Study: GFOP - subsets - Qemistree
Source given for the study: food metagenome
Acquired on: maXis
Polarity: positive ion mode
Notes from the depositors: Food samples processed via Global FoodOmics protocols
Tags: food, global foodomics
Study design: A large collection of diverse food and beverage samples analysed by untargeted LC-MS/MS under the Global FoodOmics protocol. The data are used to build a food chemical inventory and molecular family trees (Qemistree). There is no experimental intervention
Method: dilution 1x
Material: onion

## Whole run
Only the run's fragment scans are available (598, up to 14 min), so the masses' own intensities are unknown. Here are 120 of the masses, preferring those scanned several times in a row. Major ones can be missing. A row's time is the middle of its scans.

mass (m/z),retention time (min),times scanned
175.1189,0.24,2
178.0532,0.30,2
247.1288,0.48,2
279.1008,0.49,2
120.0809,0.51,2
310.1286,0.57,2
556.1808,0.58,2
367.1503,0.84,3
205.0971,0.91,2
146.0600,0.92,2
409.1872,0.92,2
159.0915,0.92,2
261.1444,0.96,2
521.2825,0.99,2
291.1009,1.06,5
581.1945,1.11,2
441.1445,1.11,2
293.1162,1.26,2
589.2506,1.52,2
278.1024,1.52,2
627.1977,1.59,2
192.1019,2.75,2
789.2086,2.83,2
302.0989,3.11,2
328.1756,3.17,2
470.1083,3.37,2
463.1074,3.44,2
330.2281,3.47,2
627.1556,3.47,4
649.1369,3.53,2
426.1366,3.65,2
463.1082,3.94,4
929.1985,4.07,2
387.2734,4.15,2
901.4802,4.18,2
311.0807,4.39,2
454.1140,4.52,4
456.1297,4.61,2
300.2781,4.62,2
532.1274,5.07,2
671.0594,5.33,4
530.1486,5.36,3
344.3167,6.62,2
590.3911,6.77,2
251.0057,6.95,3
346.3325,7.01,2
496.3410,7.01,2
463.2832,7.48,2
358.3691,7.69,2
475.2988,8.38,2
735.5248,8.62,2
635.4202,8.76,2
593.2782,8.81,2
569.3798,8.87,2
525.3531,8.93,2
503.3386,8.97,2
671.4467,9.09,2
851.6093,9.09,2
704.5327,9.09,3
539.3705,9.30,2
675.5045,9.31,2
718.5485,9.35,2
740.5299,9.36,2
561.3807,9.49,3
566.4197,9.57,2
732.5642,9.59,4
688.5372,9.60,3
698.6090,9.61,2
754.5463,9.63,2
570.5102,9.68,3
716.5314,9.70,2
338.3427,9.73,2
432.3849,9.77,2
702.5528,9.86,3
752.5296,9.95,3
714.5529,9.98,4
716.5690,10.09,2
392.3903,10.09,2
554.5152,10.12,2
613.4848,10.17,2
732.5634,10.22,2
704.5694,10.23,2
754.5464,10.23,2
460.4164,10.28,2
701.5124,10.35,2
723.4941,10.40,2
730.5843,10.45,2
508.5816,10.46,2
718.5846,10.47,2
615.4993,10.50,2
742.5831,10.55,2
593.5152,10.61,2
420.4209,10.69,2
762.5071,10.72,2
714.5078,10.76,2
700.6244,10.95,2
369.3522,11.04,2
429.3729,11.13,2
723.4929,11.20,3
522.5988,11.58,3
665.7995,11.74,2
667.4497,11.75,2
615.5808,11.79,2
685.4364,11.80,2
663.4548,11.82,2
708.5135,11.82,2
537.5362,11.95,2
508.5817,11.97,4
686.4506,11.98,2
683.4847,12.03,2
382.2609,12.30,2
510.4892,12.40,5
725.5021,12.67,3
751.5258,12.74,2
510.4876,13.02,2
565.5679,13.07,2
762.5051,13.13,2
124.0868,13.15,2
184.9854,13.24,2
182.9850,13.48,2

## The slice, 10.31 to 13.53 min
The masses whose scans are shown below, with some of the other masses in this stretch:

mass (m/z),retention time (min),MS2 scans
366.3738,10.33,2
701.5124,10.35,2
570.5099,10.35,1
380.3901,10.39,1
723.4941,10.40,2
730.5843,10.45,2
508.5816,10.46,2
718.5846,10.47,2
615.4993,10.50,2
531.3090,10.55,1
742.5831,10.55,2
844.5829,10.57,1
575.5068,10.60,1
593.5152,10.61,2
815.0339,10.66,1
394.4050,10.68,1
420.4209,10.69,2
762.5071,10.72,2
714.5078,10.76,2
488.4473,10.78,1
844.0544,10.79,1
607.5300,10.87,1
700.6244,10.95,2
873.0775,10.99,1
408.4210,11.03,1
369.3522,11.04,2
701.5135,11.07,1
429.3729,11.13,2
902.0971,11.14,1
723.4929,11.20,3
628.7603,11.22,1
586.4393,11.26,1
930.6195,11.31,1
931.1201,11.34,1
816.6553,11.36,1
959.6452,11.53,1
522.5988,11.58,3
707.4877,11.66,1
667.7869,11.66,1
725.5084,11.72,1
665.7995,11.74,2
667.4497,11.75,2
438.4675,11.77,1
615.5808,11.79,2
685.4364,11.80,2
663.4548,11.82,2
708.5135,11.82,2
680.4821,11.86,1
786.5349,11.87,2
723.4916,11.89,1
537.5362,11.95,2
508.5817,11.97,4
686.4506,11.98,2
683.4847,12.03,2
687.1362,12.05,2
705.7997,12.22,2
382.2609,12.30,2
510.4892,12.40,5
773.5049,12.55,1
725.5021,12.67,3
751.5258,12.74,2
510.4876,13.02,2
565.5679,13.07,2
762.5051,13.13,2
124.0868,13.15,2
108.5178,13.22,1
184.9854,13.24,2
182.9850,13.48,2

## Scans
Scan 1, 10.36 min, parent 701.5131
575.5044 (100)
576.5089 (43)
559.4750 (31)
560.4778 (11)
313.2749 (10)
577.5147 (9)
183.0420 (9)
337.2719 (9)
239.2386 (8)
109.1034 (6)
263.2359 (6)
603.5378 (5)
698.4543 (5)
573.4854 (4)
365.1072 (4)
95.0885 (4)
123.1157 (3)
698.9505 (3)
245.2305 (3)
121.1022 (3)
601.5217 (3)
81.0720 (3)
Tentatively CCCCCC=CCC=CCCCCCCCC(=O)OCC(COP(=O)(O)OCC)OC(=O)CCCCCCCCCCCCCCC or a related isomer (C39H73O8P, [M+H]+). (p = 0.52). Class: Glycerophospholipids. This scan alone may not settle the call.
Fragment ions: 183.0420 = C5H12O5P+ | 263.2359 = C18H31O+ | 313.2749 = C19H37O3+ | 559.4750 = C36H63O4+ | 573.4854 = C37H65O4+ | 575.5044 = C37H67O4+ | 603.5378 = C39H71O4+ loss of H3PO4

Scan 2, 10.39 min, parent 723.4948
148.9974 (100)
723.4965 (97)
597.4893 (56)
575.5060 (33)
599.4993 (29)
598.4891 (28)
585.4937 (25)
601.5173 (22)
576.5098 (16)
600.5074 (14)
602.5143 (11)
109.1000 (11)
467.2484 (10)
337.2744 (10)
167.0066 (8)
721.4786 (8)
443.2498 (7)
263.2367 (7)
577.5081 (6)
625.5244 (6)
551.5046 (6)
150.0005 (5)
Appears at about the same time as scan 1, and together they fit one molecule, C39H73O8P, as [M+H]+ there and [M+Na]+ here. Tentatively CCCCCC=CCC=CCCCCCCCC(=O)OCC(COP(=O)(O)OCC)OC(=O)CCCCCCCCCCCCCCC or a related isomer (C39H73O8P, [M+Na]+). (p = 0.52).
Fragment ions: 148.9974 = C2H7NaO4P+ | 263.2367 = C18H31O+ | 337.2744 = C21H37O3+ | 551.5046 = C35H67O4+ | 575.5060 = C37H67O4+ | 599.4993 = C37H68NaO4+ | 601.5173 = C37H70NaO4+ | 723.4965 = precursor

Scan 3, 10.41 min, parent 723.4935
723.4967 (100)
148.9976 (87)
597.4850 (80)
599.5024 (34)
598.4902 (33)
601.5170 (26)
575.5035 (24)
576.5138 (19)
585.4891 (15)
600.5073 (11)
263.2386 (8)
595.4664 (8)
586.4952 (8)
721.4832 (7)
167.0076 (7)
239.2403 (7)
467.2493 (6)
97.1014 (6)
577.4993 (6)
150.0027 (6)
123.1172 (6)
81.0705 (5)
Comes out with scan 1, and together they fit one molecule, C39H73O8P, as [M+H]+ there and [M+Na]+ here. Tentatively CCCCCC=CCC=CCCCCCCCC(=O)OCC(COP(=O)(O)OCC)OC(=O)CCCCCCCCCCCCCCC or a related isomer (C39H73O8P, [M+Na]+). (p = 0.52). Class: Glycerophospholipids.
Fragment ions: 81.0705 = C6H9+ | 97.1014 = C7H13+ | 123.1172 = C9H15+ | 148.9976 = C2H7NaO4P+ | 167.0076 = C2H9NaO5P+ | 576.5138 = C37H68O4+• | 585.4891 = C38H65O4+ | 599.5024 = C37H68NaO4+ | 601.5170 = C37H70NaO4+ | 723.4967 = precursor

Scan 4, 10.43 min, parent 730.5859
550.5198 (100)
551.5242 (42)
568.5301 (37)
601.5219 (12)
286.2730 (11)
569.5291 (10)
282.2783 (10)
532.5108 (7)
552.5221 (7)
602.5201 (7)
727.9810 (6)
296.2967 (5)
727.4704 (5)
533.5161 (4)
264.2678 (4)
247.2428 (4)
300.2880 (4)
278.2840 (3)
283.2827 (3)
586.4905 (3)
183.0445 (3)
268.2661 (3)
C41H80NO9+; most likely C41H79NO9 as [M+H]+. No structure assigned. (p = 0.92).
Fragment ions: 282.2783 = C18H36NO+ | 286.2730 = C17H36NO2+ | 532.5108 = C35H66NO2+ | 550.5198 = C35H68NO3+ | 568.5301 = C35H70NO4+ | 569.5291 = C39H69O2+ | 601.5219 = C39H69O4+

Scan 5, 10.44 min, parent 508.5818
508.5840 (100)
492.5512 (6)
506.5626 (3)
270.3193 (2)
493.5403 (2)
Tentative composition C35H74N+.

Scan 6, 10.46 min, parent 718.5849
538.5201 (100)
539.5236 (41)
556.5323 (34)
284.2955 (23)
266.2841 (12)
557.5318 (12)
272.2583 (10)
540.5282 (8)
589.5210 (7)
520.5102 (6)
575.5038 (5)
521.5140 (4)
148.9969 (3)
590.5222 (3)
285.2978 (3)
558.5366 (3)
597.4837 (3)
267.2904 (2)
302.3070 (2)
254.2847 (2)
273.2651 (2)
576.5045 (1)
Likely the lipid HexCer 34:0;O3 (C40H79NO9, [M+H]+). (p = 0.76).
Fragment ions: 266.2841 = C18H36N+ | 272.2583 = C16H34NO2+ | 284.2955 = C18H38NO+ | 520.5102 = C34H66NO2+ | 538.5201 = C34H68NO3+ | 556.5323 = C34H70NO4+ | 557.5318 = C38H69O2+ | 575.5038 = C37H67O4+ | 589.5210 = C38H69O4+

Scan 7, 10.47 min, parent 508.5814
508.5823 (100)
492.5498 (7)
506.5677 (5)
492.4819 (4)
The ion is C35H74N+.

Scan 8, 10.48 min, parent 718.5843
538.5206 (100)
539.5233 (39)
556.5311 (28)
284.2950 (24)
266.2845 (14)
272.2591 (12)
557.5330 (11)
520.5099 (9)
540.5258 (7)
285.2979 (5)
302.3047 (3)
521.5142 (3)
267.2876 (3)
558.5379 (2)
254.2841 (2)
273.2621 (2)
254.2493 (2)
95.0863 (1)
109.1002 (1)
Likely the lipid HexCer 34:0;O3 (C40H79NO9, [M+H]+). (p = 0.77).
Fragment ions: 266.2845 = C18H36N+ | 272.2591 = C16H34NO2+ | 284.2950 = C18H38NO+ | 520.5099 = C34H66NO2+ | 538.5206 = C34H68NO3+ | 556.5311 = C34H70NO4+

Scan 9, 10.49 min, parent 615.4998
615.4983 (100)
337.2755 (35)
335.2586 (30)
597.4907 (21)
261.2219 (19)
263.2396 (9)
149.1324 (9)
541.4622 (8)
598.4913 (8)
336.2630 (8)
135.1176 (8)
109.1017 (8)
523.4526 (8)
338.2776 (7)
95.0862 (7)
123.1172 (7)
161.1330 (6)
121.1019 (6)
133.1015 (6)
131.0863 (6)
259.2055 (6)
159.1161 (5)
Tentative composition C39H67O5+.
Fragment ions: 95.0862 = C7H11+ | 109.1017 = C8H13+ | 121.1019 = C9H13+ | 123.1172 = C9H15+ | 131.0863 = C10H11+ | 133.1015 = C10H13+ | 135.1176 = C10H15+ | 149.1324 = C11H17+ | 159.1161 = C12H15+ | 161.1330 = C12H17+ | 259.2055 = C18H27O+ | 261.2219 = C18H29O+ | 335.2586 = C21H35O3+ | 337.2755 = C21H37O3+ | 523.4526 = C36H59O2+ loss of C3H8O3 | 541.4622 = C36H61O3+ loss of C3H6O2 | 597.4907 = C39H65O4+ loss of H2O | 615.4983 = precursor

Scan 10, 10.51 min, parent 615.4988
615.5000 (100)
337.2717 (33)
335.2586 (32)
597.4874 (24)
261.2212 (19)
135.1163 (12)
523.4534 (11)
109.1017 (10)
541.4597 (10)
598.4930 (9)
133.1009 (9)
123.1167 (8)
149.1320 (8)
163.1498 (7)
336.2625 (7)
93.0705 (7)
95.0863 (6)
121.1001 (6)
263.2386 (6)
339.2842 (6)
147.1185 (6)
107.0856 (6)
The ion is C39H67O5+. (p = 1.00).
Fragment ions: 93.0705 = C7H9+ | 95.0863 = C7H11+ | 107.0856 = C8H11+ | 109.1017 = C8H13+ | 123.1167 = C9H15+ | 133.1009 = C10H13+ | 135.1163 = C10H15+ | 149.1320 = C11H17+ | 261.2212 = C18H29O+ | 335.2586 = C21H35O3+ | 523.4534 = C36H59O2+ loss of C3H8O3 | 541.4597 = C36H61O3+ loss of C3H6O2 | 597.4874 = C39H65O4+ loss of H2O | 615.5000 = precursor

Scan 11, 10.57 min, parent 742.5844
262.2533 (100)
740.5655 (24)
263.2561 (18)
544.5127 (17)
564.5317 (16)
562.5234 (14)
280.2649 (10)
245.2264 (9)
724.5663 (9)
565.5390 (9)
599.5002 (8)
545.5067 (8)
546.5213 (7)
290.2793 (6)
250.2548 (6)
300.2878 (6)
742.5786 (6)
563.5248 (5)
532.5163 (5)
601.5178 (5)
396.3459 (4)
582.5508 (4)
Likely the lipid HexCer 36:2;O3 (C42H79NO9, [M+H]+). This scan alone may not settle the call. (p = 0.86).
Fragment ions: 245.2264 = C18H29+ | 262.2533 = C18H32N+ | 280.2649 = C18H34NO+ | 396.3459 = C24H46NO3+ | 545.5067 = C40H65+ | 601.5178 = C39H69O4+ | 742.5786 = precursor

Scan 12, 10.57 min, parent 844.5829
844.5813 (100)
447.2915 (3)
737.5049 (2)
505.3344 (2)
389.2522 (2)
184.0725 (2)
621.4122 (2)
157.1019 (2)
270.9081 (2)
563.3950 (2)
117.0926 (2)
The ion is C47H84NNaO8P+. This ion alone may not settle the call.

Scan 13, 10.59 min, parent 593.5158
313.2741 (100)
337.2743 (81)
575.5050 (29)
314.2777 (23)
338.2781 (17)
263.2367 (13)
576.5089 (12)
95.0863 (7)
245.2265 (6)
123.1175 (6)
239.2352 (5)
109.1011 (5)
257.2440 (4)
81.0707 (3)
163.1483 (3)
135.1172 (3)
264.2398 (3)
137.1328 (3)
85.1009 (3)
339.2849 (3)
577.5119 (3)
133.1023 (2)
C37H69O5+; most likely C37H68O5 as [M+H]+. No structure assigned. (p = 1.00).
Fragment ions: 95.0863 = C7H11+ | 109.1011 = C8H13+ | 123.1175 = C9H15+ | 245.2265 = C18H29+ | 263.2367 = C18H31O+ | 313.2741 = C19H37O3+ | 337.2743 = C21H37O3+ | 575.5050 = C37H67O4+ loss of H2O

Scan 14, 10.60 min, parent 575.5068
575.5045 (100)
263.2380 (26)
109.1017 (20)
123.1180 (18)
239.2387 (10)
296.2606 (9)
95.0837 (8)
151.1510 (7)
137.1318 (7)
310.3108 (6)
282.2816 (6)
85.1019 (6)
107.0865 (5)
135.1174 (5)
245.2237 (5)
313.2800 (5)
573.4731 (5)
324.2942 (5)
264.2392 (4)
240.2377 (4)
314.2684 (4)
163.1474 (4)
Comes out with scan 13, and together they fit one molecule, C37H68O5, as [M+H]+ there and [M+H-H2O]+ here. That would make the ion C37H67O4+.

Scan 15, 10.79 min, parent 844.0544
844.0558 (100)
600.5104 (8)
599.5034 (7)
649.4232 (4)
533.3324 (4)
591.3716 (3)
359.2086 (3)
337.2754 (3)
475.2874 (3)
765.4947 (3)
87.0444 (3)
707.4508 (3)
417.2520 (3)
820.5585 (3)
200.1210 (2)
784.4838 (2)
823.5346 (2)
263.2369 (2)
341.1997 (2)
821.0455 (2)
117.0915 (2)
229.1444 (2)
Fragments with one fitting formula: 117.0915 C6H13O2+, 87.0444 C4H7O2+.

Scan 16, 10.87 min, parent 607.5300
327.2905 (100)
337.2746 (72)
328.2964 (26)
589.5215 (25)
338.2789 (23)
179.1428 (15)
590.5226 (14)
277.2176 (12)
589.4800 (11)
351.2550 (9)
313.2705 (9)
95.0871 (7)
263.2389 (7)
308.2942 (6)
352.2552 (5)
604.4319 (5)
Tentative composition C38H71O5+.
Fragment ions: 179.1428 = C12H19O+ | 277.2176 = C18H29O2+ | 327.2905 = C20H39O3+ | 337.2746 = C21H37O3+ | 351.2550 = C21H35O4+ | 589.5215 = C38H69O4+ loss of H2O

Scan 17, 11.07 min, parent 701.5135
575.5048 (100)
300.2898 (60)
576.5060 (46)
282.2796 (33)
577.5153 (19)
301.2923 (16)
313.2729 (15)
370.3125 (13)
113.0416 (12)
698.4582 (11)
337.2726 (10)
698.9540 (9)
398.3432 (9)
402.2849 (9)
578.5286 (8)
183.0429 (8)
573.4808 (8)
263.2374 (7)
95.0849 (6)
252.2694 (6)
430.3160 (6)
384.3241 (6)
Tentatively CCCCCC=CCC=CCCCCCCCC(=O)OCC(COP(=O)(O)OCC)OC(=O)CCCCCCCCCCCCCCC or a related isomer (C39H73O8P, [M+H]+). This scan alone may not settle the call. (p = 0.51).
Fragment ions: 95.0849 = C7H11+ | 263.2374 = C18H31O+ | 313.2729 = C19H37O3+ | 337.2726 = C21H37O3+ | 575.5048 = C37H67O4+

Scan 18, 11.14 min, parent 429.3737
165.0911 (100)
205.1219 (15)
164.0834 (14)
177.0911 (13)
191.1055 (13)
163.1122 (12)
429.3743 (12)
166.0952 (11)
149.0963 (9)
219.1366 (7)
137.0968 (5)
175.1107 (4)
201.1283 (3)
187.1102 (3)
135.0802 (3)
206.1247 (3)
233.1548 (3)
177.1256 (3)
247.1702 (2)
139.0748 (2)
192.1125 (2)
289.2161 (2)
C29H49O2+; most likely C29H48O2 as [M+H]+. No structure assigned. (p = 0.74).
Fragment ions: 137.0968 = C9H13O+ | 149.0963 = C10H13O+ | 163.1122 = C11H15O+ | 164.0834 = C10H12O2+• | 165.0911 = C10H13O2+ | 177.0911 = C11H13O2+ | 205.1219 = C13H17O2+ | 429.3743 = precursor

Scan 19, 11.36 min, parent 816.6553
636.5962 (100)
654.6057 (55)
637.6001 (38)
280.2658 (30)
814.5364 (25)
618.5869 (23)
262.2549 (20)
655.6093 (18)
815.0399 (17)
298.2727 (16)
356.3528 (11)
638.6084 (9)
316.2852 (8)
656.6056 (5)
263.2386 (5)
Tentatively the lipid HexCer 40:1;O4 (C46H89NO10, [M+H]+). (p = 0.67).
Fragment ions: 298.2727 = C18H36NO2+ | 316.2852 = C18H38NO3+ | 356.3528 = C22H46NO2+ | 636.5962 = C40H78NO4+ | 638.6084 = C40H80NO4+ | 654.6057 = C40H80NO5+

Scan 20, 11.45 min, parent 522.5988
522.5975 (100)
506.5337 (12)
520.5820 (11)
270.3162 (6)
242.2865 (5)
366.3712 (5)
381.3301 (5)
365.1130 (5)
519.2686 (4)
The ion is C36H76N+. This scan alone may not settle the call.

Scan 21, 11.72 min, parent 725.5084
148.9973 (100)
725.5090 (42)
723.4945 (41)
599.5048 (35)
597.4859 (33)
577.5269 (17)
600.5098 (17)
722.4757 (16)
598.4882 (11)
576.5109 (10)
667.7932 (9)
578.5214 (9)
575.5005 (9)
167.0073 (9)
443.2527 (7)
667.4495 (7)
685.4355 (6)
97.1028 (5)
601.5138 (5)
C39H75NaO8P+; most likely C39H75O8P as [M+Na]+. No structure assigned. (p = 0.97).
Fragment ions: 148.9973 = C2H7NaO4P+ | 167.0073 = C2H9NaO5P+ | 443.2527 = C21H41NaO6P+ | 725.5090 = precursor

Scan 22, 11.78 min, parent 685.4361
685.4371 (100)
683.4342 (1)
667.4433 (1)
The ion is C42H63NaO4P+. This ion alone may not settle the call.

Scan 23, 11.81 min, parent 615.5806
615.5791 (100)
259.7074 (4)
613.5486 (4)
The ion is C38H76N2NaO2+. This ion alone may not settle the call.

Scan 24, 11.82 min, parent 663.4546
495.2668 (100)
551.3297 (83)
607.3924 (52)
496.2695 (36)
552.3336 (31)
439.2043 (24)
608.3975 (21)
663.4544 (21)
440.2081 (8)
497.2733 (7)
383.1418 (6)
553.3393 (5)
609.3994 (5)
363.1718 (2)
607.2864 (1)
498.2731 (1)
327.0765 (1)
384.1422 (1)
Level 2: Tris(2,4-di-tert-butylphenyl)phosphate | C42H63O4P | [M+H]+ | CC(C)(C)c1ccc(OP(=O)(Oc2ccc(C(C)(C)C)cc2C(C)(C)C)Oc2ccc(C(C)(C)C)cc2C(C)(C)C)c(C(C)(C)C)c1.
Fragment ions: 327.0765 = C18H16O4P+ | 383.1418 = C22H24O4P+ | 439.2043 = C26H32O4P+ | 495.2668 = C30H40O4P+ | 551.3297 = C34H48O4P+ | 607.3924 = C38H56O4P+ loss of C4H8 | 663.4544 = precursor

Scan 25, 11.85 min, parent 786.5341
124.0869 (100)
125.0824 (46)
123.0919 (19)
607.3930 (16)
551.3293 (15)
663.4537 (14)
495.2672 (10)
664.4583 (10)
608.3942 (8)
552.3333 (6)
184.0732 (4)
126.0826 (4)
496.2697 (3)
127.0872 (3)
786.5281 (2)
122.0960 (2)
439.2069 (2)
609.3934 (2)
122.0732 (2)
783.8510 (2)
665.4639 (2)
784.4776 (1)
Fragments with one fitting formula: 124.0869 C6H10N3+, 123.0919 C7H11N2+.

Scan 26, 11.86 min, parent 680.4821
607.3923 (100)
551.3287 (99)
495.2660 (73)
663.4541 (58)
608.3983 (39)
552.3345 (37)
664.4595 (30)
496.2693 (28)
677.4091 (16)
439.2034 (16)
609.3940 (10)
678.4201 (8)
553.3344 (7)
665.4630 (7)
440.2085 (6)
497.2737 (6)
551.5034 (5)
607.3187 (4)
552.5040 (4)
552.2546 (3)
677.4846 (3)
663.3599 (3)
Appears at about the same time as scan 24, and together they fit one molecule, C42H63O4P, as [M+H]+ there and [M+NH4]+ here. [M+NH4]+ of C42H63O4P, probably Tris(2,4-di-tert-butylphenyl)phosphate, CC(C)(C)c1ccc(OP(=O)(Oc2ccc(C(C)(C)C)cc2C(C)(C)C)Oc2ccc(C(C)(C)C)cc2C(C)(C)C)c(C(C)(C)C)c1. (p = 0.80).
Fragment ions: 439.2034 = C26H32O4P+ | 495.2660 = C30H40O4P+ | 551.3287 = C34H48O4P+ | 607.3923 = C38H56O4P+ loss of C4H11N | 663.4541 = C42H64O4P+ loss of NH3 | 664.4595 = C42H65O4P+•
Candidates for C42H63O4P [M+NH4]+, with the chance of each: 80% Tris(2,4-di-tert-butylphenyl)phosphate, CC(C)(C)c1ccc(OP(=O)(Oc2ccc(C(C)(C)C)cc2C(C)(C)C)Oc2ccc(C(C)(C)C)cc2C(C)(C)C)c(C(C)(C)C)c1 | 20% something else

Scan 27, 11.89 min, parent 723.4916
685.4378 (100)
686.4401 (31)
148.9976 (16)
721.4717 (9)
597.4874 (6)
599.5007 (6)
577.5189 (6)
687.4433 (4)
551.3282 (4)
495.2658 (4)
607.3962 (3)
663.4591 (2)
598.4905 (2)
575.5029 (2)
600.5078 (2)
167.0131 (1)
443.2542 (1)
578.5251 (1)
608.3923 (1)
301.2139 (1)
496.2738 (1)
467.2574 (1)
Tentative composition C39H73NaO8P+. Much of the strong signal is not assigned to this ion.

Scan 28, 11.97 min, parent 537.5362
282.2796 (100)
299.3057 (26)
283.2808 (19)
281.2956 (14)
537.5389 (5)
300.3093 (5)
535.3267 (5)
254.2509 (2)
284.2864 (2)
Tentatively N-[2-(hexadecanoylamino)ethyl]hexadecanamide, CCCCCCCCCCCCCCCC(=O)NCCNC(=O)CCCCCCCCCCCCCCC or a related isomer (C34H68N2O2, [M+H]+). (p = 0.68).
Fragment ions: 281.2956 = C18H37N2+ | 282.2796 = C18H36NO+ | 299.3057 = C18H39N2O+ | 537.5389 = precursor

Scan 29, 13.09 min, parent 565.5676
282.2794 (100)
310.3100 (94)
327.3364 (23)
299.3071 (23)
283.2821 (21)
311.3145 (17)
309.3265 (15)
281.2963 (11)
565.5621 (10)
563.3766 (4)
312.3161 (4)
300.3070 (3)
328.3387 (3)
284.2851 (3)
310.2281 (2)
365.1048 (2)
Tentatively N-[2-(hexadecanoylamino)ethyl]octadecanamide, CCCCCCCCCCCCCCCCCC(=O)NCCNC(=O)CCCCCCCCCCCCCCC or a related isomer (C36H72N2O2, [M+H]+). (p = 0.64).
Fragment ions: 281.2963 = C18H37N2+ | 282.2794 = C18H36NO+ | 299.3071 = C18H39N2O+ | 309.3265 = C20H41N2+ | 310.3100 = C20H40NO+ | 327.3364 = C20H43N2O+ | 565.5621 = precursor

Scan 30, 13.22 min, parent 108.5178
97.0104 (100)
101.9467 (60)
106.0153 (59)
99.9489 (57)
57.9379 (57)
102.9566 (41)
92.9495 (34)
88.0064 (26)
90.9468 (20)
Likely inorganic or metal-containing ion. This scan alone may not settle the call. (p = 0.78)

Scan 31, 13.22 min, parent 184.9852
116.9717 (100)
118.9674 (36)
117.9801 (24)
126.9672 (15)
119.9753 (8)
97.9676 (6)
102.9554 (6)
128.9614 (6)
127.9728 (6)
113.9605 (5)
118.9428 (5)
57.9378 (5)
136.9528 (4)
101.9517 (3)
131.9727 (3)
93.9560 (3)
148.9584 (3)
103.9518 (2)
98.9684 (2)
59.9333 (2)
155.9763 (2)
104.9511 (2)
Likely inorganic or metal-containing ion. (p = 0.80)

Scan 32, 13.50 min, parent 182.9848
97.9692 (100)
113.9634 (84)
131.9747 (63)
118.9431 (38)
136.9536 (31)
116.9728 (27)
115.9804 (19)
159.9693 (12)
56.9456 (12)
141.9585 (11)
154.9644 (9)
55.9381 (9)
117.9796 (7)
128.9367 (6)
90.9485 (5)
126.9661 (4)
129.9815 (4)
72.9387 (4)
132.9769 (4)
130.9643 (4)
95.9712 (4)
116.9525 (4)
Likely inorganic or metal-containing ion. (p = 0.80)

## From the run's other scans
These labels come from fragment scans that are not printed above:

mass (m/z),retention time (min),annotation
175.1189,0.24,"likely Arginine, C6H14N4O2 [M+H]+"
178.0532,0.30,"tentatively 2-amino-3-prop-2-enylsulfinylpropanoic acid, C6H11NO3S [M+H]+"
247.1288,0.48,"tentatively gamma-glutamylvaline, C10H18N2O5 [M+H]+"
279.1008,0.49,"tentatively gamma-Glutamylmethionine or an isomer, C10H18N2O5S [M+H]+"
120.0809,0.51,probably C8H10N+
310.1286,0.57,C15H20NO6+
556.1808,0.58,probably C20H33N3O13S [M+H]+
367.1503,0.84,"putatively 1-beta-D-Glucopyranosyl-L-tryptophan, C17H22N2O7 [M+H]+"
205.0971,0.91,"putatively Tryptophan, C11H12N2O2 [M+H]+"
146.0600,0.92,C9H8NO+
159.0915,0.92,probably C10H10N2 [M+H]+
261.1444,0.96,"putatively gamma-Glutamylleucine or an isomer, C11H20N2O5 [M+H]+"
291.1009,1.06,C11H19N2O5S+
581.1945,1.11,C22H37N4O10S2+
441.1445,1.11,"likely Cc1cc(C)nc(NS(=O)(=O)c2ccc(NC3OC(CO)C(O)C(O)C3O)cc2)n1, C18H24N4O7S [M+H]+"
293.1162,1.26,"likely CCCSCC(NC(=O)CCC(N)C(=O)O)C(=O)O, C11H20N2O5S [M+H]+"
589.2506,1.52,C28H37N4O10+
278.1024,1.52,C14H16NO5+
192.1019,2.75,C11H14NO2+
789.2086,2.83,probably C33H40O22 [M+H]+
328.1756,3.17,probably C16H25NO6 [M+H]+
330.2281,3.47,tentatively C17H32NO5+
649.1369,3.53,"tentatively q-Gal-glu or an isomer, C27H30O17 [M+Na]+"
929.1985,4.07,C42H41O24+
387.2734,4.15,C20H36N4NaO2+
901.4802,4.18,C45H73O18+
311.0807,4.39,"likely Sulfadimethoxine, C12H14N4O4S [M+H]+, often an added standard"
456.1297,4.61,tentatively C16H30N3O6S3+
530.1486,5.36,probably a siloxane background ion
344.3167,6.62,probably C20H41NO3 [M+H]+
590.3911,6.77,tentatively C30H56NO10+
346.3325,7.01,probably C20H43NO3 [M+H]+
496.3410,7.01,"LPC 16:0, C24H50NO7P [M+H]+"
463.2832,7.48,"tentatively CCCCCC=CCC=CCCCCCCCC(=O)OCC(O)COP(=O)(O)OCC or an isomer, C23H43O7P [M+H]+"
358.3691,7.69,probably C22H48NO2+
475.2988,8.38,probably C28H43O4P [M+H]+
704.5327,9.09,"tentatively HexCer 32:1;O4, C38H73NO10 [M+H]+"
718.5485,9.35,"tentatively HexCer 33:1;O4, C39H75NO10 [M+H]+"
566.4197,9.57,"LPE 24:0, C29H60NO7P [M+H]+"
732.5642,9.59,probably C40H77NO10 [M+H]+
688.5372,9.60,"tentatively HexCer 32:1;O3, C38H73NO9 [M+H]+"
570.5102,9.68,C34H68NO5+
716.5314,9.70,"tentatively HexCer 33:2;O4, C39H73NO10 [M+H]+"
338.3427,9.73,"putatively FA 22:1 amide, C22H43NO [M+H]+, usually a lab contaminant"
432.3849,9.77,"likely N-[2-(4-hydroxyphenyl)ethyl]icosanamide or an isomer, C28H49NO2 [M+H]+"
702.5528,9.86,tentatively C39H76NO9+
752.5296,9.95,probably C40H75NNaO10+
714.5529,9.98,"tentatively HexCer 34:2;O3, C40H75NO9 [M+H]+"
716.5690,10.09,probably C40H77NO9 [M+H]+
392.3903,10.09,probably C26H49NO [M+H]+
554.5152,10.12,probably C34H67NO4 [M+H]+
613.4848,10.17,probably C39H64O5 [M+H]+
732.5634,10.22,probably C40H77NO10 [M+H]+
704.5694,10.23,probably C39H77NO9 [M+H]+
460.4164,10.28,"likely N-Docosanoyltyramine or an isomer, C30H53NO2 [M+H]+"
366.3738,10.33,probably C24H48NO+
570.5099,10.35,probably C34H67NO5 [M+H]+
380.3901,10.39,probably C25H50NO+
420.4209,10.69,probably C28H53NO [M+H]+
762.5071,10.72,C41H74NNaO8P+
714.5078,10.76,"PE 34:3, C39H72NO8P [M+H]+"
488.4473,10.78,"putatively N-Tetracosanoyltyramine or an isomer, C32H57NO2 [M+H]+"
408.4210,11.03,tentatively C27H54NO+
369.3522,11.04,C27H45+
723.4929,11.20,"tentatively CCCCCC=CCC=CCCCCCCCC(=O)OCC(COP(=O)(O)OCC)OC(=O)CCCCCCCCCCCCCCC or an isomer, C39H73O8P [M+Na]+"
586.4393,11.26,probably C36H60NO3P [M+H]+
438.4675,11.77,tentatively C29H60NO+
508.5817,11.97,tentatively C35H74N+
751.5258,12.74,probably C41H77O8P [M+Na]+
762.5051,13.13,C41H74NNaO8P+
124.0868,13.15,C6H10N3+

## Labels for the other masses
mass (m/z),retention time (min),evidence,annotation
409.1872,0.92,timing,probably [2M+H]+ of the molecule that gives 205.0971 (putatively Tryptophan)
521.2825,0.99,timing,probably [2M+H]+ of the molecule that gives 261.1444 (putatively gamma-Glutamylleucine or an isomer)
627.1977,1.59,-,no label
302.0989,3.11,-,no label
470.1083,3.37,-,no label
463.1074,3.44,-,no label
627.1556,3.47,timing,probably [M+H]+ of the molecule that gives 649.1369 (tentatively q-Gal-glu or an isomer)
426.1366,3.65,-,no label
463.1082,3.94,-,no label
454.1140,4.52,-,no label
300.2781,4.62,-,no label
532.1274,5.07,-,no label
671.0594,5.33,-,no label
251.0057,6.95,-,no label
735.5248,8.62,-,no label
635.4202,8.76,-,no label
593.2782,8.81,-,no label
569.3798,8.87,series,"probably a PEG-type polymer or detergent, in a series with steps of C2H4O"
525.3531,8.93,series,"probably a PEG-type polymer or detergent, in a series with steps of C2H4O"
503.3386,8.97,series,"probably a PEG-type polymer or detergent, in a series with steps of C2H4O"
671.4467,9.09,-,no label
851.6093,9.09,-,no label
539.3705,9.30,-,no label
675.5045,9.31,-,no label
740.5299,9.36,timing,probably [M+Na]+ of the molecule that gives 718.5485 (tentatively HexCer 33:1;O4)
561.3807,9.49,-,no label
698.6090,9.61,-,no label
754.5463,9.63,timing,probably [M+Na]+ of the molecule that gives 732.5642 (C40H77NO10)
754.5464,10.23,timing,probably [M+Na]+ of the molecule that gives 732.5634 (C40H77NO10)
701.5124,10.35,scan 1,"tentatively CCCCCC=CCC=CCCCCCCCC(=O)OCC(COP(=O)(O)OCC)OC(=O)CCCCCCCCCCCCCCC or an isomer, C39H73O8P [M+H]+"
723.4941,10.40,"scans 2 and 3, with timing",probably [M+Na]+ of the molecule that gives 701.5124 (C39H73O8P)
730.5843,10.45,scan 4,probably C41H79NO9 [M+H]+
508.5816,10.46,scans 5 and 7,tentatively C35H74N+
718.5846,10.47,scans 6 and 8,"likely HexCer 34:0;O3, C40H79NO9 [M+H]+"
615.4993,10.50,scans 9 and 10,tentatively C39H67O5+
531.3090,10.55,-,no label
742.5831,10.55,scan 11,"likely HexCer 36:2;O3, C42H79NO9 [M+H]+"
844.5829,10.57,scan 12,probably C47H84NNaO8P+
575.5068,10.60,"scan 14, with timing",probably [M+H-H2O]+ of the molecule that gives 593.5152 (C37H68O5)
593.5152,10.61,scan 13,probably C37H68O5 [M+H]+
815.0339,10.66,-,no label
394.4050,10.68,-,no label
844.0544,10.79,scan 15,no label
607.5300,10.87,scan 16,tentatively C38H71O5+
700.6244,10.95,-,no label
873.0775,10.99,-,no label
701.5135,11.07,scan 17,"tentatively CCCCCC=CCC=CCCCCCCCC(=O)OCC(COP(=O)(O)OCC)OC(=O)CCCCCCCCCCCCCCC or an isomer, C39H73O8P [M+H]+"
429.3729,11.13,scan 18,probably C29H48O2 [M+H]+
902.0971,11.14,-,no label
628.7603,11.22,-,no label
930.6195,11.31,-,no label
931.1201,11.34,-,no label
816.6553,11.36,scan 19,"tentatively HexCer 40:1;O4, C46H89NO10 [M+H]+"
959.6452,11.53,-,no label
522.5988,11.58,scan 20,probably C36H76N+
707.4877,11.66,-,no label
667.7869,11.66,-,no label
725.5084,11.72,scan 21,probably C39H75O8P [M+Na]+
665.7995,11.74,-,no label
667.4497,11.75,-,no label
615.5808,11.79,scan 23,probably C38H76N2NaO2+
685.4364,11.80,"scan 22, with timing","probably [M+Na]+ of the molecule that gives 663.4548 (putatively Tris(2,4-di-tert-butylphenyl)phosphate), usually a lab contaminant"
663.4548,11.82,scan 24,"putatively Tris(2,4-di-tert-butylphenyl)phosphate, C42H63O4P [M+H]+, usually a lab contaminant"
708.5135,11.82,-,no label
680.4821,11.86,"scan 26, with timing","probably [M+NH4]+ of the molecule that gives 663.4548 (putatively Tris(2,4-di-tert-butylphenyl)phosphate), usually a lab contaminant"
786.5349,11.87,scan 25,no label
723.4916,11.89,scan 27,tentatively C39H73NaO8P+ (the spectrum may be mixed)
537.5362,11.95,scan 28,"tentatively N-[2-(hexadecanoylamino)ethyl]hexadecanamide or an isomer, C34H68N2O2 [M+H]+, usually a lab contaminant"
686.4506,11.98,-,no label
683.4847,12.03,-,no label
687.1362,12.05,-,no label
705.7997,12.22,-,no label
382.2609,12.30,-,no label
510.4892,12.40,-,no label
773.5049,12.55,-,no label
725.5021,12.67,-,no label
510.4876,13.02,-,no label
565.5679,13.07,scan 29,"tentatively N-[2-(hexadecanoylamino)ethyl]octadecanamide or an isomer, C36H72N2O2 [M+H]+, usually a lab contaminant"
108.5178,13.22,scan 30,probably an inorganic or metal-containing ion
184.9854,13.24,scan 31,probably an inorganic or metal-containing ion
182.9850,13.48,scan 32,probably an inorganic or metal-containing ion

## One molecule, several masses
- At 0.91 min, 2 masses probably come from one molecule, putatively Tryptophan (C11H12N2O2): 205.0971 [M+H]+ and 409.1872 [2M+H]+.
- At 0.96 min, 2 masses probably come from one molecule, putatively gamma-Glutamylleucine or an isomer (C11H20N2O5): 261.1444 [M+H]+ and 521.2825 [2M+H]+.
- At 3.53 min, 2 masses probably come from one molecule, tentatively q-Gal-glu or an isomer (C27H30O17): 649.1369 [M+Na]+ and 627.1556 [M+H]+.
- At 9.35 min, 2 masses probably come from one molecule, tentatively HexCer 33:1;O4 (C39H75NO10): 718.5485 [M+H]+ and 740.5299 [M+Na]+.
- At 9.59 min, 2 masses probably come from one molecule, C40H77NO10: 732.5642 [M+H]+ and 754.5463 [M+Na]+.
- At 10.22 min, 2 masses probably come from one molecule, C40H77NO10: 732.5634 [M+H]+ and 754.5464 [M+Na]+.
- At 10.35 min, 2 masses probably come from one molecule, tentatively CCCCCC=CCC=CCCCCCCCC(=O)OCC(COP(=O)(O)OCC)OC(=O)CCCCCCCCCCCCCCC or an isomer (C39H73O8P): 701.5124 [M+H]+ and 723.4941 [M+Na]+.
- At 10.61 min, 2 masses probably come from one molecule, C37H68O5: 593.5152 [M+H]+ and 575.5068 [M+H-H2O]+.
- At 11.82 min, 3 masses probably come from one molecule, putatively Tris(2,4-di-tert-butylphenyl)phosphate (C42H63O4P), usually a lab contaminant: 663.4548 [M+H]+, 685.4364 [M+Na]+ and 680.4821 [M+NH4]+.